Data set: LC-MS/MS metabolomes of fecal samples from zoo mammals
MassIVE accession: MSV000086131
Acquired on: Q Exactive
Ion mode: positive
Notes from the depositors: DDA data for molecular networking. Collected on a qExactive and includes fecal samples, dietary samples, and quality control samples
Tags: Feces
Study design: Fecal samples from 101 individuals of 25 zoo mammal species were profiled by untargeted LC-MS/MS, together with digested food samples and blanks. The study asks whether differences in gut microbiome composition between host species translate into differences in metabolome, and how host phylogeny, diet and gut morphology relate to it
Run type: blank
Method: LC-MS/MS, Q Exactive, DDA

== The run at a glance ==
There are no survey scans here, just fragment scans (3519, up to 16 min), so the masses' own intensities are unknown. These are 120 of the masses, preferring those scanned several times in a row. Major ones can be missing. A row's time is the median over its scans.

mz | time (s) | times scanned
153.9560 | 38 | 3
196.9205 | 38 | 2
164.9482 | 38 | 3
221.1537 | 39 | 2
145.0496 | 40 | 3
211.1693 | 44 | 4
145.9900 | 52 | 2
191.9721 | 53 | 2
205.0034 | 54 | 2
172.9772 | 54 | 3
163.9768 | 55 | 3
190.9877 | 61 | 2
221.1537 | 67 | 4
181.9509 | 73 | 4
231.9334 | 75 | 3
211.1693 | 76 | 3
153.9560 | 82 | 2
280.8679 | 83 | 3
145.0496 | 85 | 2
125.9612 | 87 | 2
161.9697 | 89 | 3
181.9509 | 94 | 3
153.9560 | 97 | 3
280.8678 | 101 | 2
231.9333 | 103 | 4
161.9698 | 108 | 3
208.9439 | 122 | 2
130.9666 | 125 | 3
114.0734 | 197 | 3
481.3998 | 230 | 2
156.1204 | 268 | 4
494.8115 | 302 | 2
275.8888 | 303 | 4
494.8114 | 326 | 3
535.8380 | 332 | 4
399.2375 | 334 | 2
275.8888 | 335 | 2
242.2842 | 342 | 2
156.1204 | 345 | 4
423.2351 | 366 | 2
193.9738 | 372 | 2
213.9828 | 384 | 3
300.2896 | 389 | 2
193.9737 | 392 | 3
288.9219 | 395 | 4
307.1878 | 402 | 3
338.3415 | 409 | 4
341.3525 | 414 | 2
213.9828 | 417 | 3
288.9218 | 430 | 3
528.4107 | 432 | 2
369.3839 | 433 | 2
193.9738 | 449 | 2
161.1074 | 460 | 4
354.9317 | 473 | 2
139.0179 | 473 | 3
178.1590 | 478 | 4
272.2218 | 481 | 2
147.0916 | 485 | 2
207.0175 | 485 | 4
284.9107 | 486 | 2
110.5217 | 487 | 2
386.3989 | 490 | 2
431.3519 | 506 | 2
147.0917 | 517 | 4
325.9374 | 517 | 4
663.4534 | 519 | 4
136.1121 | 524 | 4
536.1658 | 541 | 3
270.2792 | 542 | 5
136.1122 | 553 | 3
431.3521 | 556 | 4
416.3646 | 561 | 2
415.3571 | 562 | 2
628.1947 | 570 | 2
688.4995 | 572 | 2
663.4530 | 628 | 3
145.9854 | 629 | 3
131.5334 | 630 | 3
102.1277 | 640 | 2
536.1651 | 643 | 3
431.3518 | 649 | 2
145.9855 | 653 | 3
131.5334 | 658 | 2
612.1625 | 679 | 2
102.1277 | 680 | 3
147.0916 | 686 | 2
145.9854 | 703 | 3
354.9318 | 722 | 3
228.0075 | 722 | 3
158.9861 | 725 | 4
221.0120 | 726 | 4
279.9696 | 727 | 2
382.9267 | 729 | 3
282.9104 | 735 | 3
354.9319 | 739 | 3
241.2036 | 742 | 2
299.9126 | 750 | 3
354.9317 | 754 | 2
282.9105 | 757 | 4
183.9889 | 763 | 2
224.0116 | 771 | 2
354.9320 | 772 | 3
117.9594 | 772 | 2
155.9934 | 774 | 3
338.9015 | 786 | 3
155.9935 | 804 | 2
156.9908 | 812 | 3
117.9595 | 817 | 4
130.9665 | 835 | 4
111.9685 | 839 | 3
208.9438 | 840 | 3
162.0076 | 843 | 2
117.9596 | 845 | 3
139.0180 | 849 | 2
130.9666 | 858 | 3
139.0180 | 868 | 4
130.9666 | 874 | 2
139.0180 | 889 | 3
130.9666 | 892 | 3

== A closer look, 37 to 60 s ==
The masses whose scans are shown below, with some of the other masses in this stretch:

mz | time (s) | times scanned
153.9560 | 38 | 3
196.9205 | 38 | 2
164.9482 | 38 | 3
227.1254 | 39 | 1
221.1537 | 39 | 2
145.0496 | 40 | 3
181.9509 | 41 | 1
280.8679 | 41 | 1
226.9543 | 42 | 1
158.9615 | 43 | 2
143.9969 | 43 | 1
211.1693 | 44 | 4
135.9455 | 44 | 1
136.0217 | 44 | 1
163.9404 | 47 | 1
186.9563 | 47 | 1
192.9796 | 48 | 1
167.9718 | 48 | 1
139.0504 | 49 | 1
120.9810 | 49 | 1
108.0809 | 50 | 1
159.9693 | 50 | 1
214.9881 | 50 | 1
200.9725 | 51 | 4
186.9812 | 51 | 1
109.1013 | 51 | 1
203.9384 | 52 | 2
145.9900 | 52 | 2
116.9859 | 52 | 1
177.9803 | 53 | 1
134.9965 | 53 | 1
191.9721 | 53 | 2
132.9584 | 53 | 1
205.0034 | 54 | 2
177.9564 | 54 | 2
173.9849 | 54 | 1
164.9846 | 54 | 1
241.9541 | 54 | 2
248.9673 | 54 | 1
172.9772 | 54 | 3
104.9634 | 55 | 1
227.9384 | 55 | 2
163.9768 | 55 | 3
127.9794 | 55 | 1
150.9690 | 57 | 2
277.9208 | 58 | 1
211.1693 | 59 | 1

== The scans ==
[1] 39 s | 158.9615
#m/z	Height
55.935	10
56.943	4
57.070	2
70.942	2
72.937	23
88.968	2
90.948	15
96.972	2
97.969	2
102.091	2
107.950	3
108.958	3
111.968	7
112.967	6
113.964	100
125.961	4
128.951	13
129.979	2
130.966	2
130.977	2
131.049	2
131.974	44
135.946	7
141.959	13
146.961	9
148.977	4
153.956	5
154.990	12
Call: Likely salt cluster ion. (p = 0.80)

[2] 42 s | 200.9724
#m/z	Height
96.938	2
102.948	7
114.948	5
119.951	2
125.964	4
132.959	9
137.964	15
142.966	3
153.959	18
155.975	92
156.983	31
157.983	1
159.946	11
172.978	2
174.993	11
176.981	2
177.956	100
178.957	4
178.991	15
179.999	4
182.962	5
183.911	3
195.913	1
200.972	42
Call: Likely inorganic or metal-containing ion. (p = 0.80)

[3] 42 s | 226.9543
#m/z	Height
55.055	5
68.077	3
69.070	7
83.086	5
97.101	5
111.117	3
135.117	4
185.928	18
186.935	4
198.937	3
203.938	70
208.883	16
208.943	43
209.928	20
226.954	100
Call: Likely salt cluster ion. (p = 0.80)

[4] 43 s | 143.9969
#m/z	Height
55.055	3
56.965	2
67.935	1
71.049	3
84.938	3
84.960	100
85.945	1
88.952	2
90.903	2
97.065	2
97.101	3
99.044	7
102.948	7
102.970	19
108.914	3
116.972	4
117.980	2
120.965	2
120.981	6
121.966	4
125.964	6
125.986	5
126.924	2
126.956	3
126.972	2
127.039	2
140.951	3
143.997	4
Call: Likely inorganic or metal-containing ion. A better scan would help confirm this. (p = 0.78)

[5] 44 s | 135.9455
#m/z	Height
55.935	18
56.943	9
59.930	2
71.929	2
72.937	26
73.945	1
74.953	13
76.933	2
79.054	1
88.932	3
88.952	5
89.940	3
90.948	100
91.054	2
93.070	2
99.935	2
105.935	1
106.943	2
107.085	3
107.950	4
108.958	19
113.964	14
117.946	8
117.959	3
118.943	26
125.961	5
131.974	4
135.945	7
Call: Likely inorganic or metal-containing ion. (p = 0.80)

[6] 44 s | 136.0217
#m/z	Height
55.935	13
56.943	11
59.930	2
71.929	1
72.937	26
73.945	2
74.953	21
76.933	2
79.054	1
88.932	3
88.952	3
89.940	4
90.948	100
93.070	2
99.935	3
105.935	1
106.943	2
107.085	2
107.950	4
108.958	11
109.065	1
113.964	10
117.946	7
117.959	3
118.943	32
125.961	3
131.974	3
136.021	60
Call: Likely inorganic or metal-containing ion. (p = 0.80)

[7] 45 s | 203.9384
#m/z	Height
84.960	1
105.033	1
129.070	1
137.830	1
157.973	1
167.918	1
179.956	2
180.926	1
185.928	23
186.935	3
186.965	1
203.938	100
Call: Likely inorganic or metal-containing ion. (p = 0.80)

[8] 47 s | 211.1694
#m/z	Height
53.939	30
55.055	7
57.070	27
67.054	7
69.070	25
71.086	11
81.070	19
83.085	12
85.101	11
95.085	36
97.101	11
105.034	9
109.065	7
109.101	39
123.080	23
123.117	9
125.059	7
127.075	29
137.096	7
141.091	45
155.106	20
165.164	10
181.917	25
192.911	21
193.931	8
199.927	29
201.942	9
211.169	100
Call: Likely formula C13H22O2 ([M+H]+, ion C13H23O2+). (p = 0.95).
Peaks:
  55.055 C4H7+
  57.070 C4H9+
  67.054 C5H7+
  69.070 C5H9+
  71.086 C5H11+
  81.070 C6H9+
  83.085 C6H11+
  85.101 C6H13+
  95.085 C7H11+
  97.101 C7H13+
  109.065 C7H9O+
  109.101 C8H13+
  123.080 C8H11O+
  123.117 C9H15+
  125.059 C7H9O2+
  127.075 C7H11O2+
  137.096 C9H13O+
  141.091 C8H13O2+
  155.106 C9H15O2+
  165.164 C12H21+
  211.169 C13H23O2+ (precursor)
Candidates for C13H22O2 [M+H]+, with the chance of each:
  8% 10-methyldodec-3-en-4-olide, CCC(C)CCCCCC1=CCC(=O)O1
  3% 5-methyl-3-(5-methylheptyl)furan-2(5H)-one, CCC(C)CCCCC1=CC(C)OC1=O
  89% none of these

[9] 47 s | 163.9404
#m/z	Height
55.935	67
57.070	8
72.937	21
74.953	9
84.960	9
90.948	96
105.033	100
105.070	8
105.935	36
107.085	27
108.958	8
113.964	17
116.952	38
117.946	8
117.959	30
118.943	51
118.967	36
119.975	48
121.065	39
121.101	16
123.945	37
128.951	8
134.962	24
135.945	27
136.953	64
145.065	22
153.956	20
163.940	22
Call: Likely inorganic or metal-containing ion. (p = 0.80)

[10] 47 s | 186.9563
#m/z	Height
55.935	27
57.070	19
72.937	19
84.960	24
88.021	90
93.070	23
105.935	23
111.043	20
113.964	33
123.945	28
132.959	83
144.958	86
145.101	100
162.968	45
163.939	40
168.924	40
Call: Likely inorganic or metal-containing ion. (p = 0.65)

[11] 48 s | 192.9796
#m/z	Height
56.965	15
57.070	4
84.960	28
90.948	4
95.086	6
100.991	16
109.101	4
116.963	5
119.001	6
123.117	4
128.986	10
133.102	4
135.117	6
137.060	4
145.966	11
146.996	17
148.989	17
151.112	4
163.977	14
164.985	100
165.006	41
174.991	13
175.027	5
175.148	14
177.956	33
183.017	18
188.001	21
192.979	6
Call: Likely inorganic or metal-containing ion. A better scan would help confirm this. (p = 0.78)

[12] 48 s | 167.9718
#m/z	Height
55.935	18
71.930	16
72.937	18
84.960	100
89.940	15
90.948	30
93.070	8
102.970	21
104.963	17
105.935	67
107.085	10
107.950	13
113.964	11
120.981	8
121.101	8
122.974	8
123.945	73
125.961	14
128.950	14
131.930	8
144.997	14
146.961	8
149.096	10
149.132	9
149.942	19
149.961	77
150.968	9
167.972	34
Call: Likely inorganic or metal-containing ion. (p = 0.80)

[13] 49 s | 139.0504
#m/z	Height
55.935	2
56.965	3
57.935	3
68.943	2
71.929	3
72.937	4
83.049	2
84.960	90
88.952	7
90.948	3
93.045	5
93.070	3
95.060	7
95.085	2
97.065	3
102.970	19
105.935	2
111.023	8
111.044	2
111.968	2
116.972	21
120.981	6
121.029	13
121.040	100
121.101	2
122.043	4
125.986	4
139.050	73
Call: Ion formula C6H7N2O2+; adduct and structure open. A better scan would help confirm this.

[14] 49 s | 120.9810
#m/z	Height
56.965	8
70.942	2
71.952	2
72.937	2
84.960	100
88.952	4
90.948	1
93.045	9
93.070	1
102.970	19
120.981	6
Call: Likely inorganic or metal-containing ion. (p = 0.80)

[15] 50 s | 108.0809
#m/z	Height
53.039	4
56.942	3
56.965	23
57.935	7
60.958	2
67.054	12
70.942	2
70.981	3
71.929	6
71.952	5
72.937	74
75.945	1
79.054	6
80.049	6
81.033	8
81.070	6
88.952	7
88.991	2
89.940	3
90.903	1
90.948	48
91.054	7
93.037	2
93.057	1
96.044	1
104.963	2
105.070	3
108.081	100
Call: Ion formula probably C7H10N+. This ion alone may not settle the call. Some main peaks are unassigned, so the spectrum may be mixed.

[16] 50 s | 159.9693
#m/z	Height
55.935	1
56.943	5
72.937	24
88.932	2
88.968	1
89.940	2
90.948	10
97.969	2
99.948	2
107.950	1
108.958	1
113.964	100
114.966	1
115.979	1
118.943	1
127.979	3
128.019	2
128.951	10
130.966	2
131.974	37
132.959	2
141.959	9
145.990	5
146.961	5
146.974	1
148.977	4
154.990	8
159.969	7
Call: Likely inorganic or metal-containing ion. (p = 0.80)

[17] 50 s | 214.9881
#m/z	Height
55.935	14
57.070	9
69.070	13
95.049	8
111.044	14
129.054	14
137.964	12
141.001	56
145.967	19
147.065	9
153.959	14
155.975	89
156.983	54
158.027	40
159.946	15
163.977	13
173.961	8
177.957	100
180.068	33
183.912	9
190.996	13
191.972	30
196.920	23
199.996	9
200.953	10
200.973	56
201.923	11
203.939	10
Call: Formula: undetermined. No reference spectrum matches.

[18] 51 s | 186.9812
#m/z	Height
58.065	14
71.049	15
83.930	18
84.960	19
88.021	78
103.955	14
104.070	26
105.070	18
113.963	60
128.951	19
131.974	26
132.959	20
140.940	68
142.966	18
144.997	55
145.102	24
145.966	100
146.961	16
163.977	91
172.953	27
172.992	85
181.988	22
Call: Likely inorganic or metal-containing ion. (p = 0.65)

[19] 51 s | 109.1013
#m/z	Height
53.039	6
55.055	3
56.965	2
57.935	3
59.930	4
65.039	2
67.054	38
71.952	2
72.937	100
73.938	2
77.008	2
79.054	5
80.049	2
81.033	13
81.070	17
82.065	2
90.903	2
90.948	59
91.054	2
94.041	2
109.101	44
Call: Ion formula probably C8H13+. This spectrum alone may not be enough to confirm it. Some main peaks are unassigned, so the spectrum may be mixed.

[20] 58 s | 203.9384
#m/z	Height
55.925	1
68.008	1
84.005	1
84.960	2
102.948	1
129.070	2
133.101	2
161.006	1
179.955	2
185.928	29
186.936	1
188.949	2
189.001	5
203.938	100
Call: Likely inorganic or metal-containing ion. (p = 0.80)

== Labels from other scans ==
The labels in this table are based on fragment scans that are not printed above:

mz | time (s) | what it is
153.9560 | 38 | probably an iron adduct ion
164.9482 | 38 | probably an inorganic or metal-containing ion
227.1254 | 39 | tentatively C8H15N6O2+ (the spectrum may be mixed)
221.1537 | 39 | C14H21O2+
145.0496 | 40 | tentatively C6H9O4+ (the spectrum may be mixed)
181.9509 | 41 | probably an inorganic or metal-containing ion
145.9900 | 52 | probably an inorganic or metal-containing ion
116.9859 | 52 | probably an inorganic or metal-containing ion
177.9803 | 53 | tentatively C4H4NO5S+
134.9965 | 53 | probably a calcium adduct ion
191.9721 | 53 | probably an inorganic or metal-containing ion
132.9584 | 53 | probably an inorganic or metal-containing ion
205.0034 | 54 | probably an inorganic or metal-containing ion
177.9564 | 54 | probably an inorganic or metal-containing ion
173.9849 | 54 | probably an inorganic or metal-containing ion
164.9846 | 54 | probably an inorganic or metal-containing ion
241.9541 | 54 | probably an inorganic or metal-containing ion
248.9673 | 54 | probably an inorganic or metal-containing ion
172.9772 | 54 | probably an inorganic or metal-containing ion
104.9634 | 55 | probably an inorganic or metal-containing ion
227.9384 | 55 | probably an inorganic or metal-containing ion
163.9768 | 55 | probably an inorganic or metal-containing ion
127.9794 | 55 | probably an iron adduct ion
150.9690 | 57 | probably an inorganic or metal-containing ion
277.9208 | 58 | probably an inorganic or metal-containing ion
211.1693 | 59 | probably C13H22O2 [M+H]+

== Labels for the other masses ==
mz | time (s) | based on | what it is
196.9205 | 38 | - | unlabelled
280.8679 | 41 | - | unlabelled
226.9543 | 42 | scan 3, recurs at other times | probably a salt cluster ion (perhaps background, or a peak's tail)
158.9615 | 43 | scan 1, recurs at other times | probably a salt cluster ion (perhaps background, or a peak's tail)
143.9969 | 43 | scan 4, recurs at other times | probably an inorganic or metal-containing ion (perhaps background, or a peak's tail)
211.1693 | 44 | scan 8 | probably C13H22O2 [M+H]+
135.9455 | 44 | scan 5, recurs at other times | probably an inorganic or metal-containing ion (perhaps background, or a peak's tail)
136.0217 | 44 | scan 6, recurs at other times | probably an inorganic or metal-containing ion (perhaps background, or a peak's tail)
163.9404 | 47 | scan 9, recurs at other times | probably an inorganic or metal-containing ion (perhaps background, or a peak's tail)
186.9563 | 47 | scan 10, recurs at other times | probably an inorganic or metal-containing ion (perhaps background, or a peak's tail)
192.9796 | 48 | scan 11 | probably an inorganic or metal-containing ion
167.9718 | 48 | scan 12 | probably an inorganic or metal-containing ion
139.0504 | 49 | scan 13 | probably C6H7N2O2+
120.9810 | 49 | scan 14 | probably an inorganic or metal-containing ion
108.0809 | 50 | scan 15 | tentatively C7H10N+ (the spectrum may be mixed)
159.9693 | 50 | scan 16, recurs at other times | probably an inorganic or metal-containing ion (perhaps background, or a peak's tail)
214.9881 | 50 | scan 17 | unlabelled
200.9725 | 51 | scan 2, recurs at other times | probably an inorganic or metal-containing ion (perhaps background, or a peak's tail)
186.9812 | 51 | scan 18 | probably an inorganic or metal-containing ion
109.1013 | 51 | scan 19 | tentatively C8H13+ (the spectrum may be mixed)
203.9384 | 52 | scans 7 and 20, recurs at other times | probably an inorganic or metal-containing ion (perhaps background, or a peak's tail)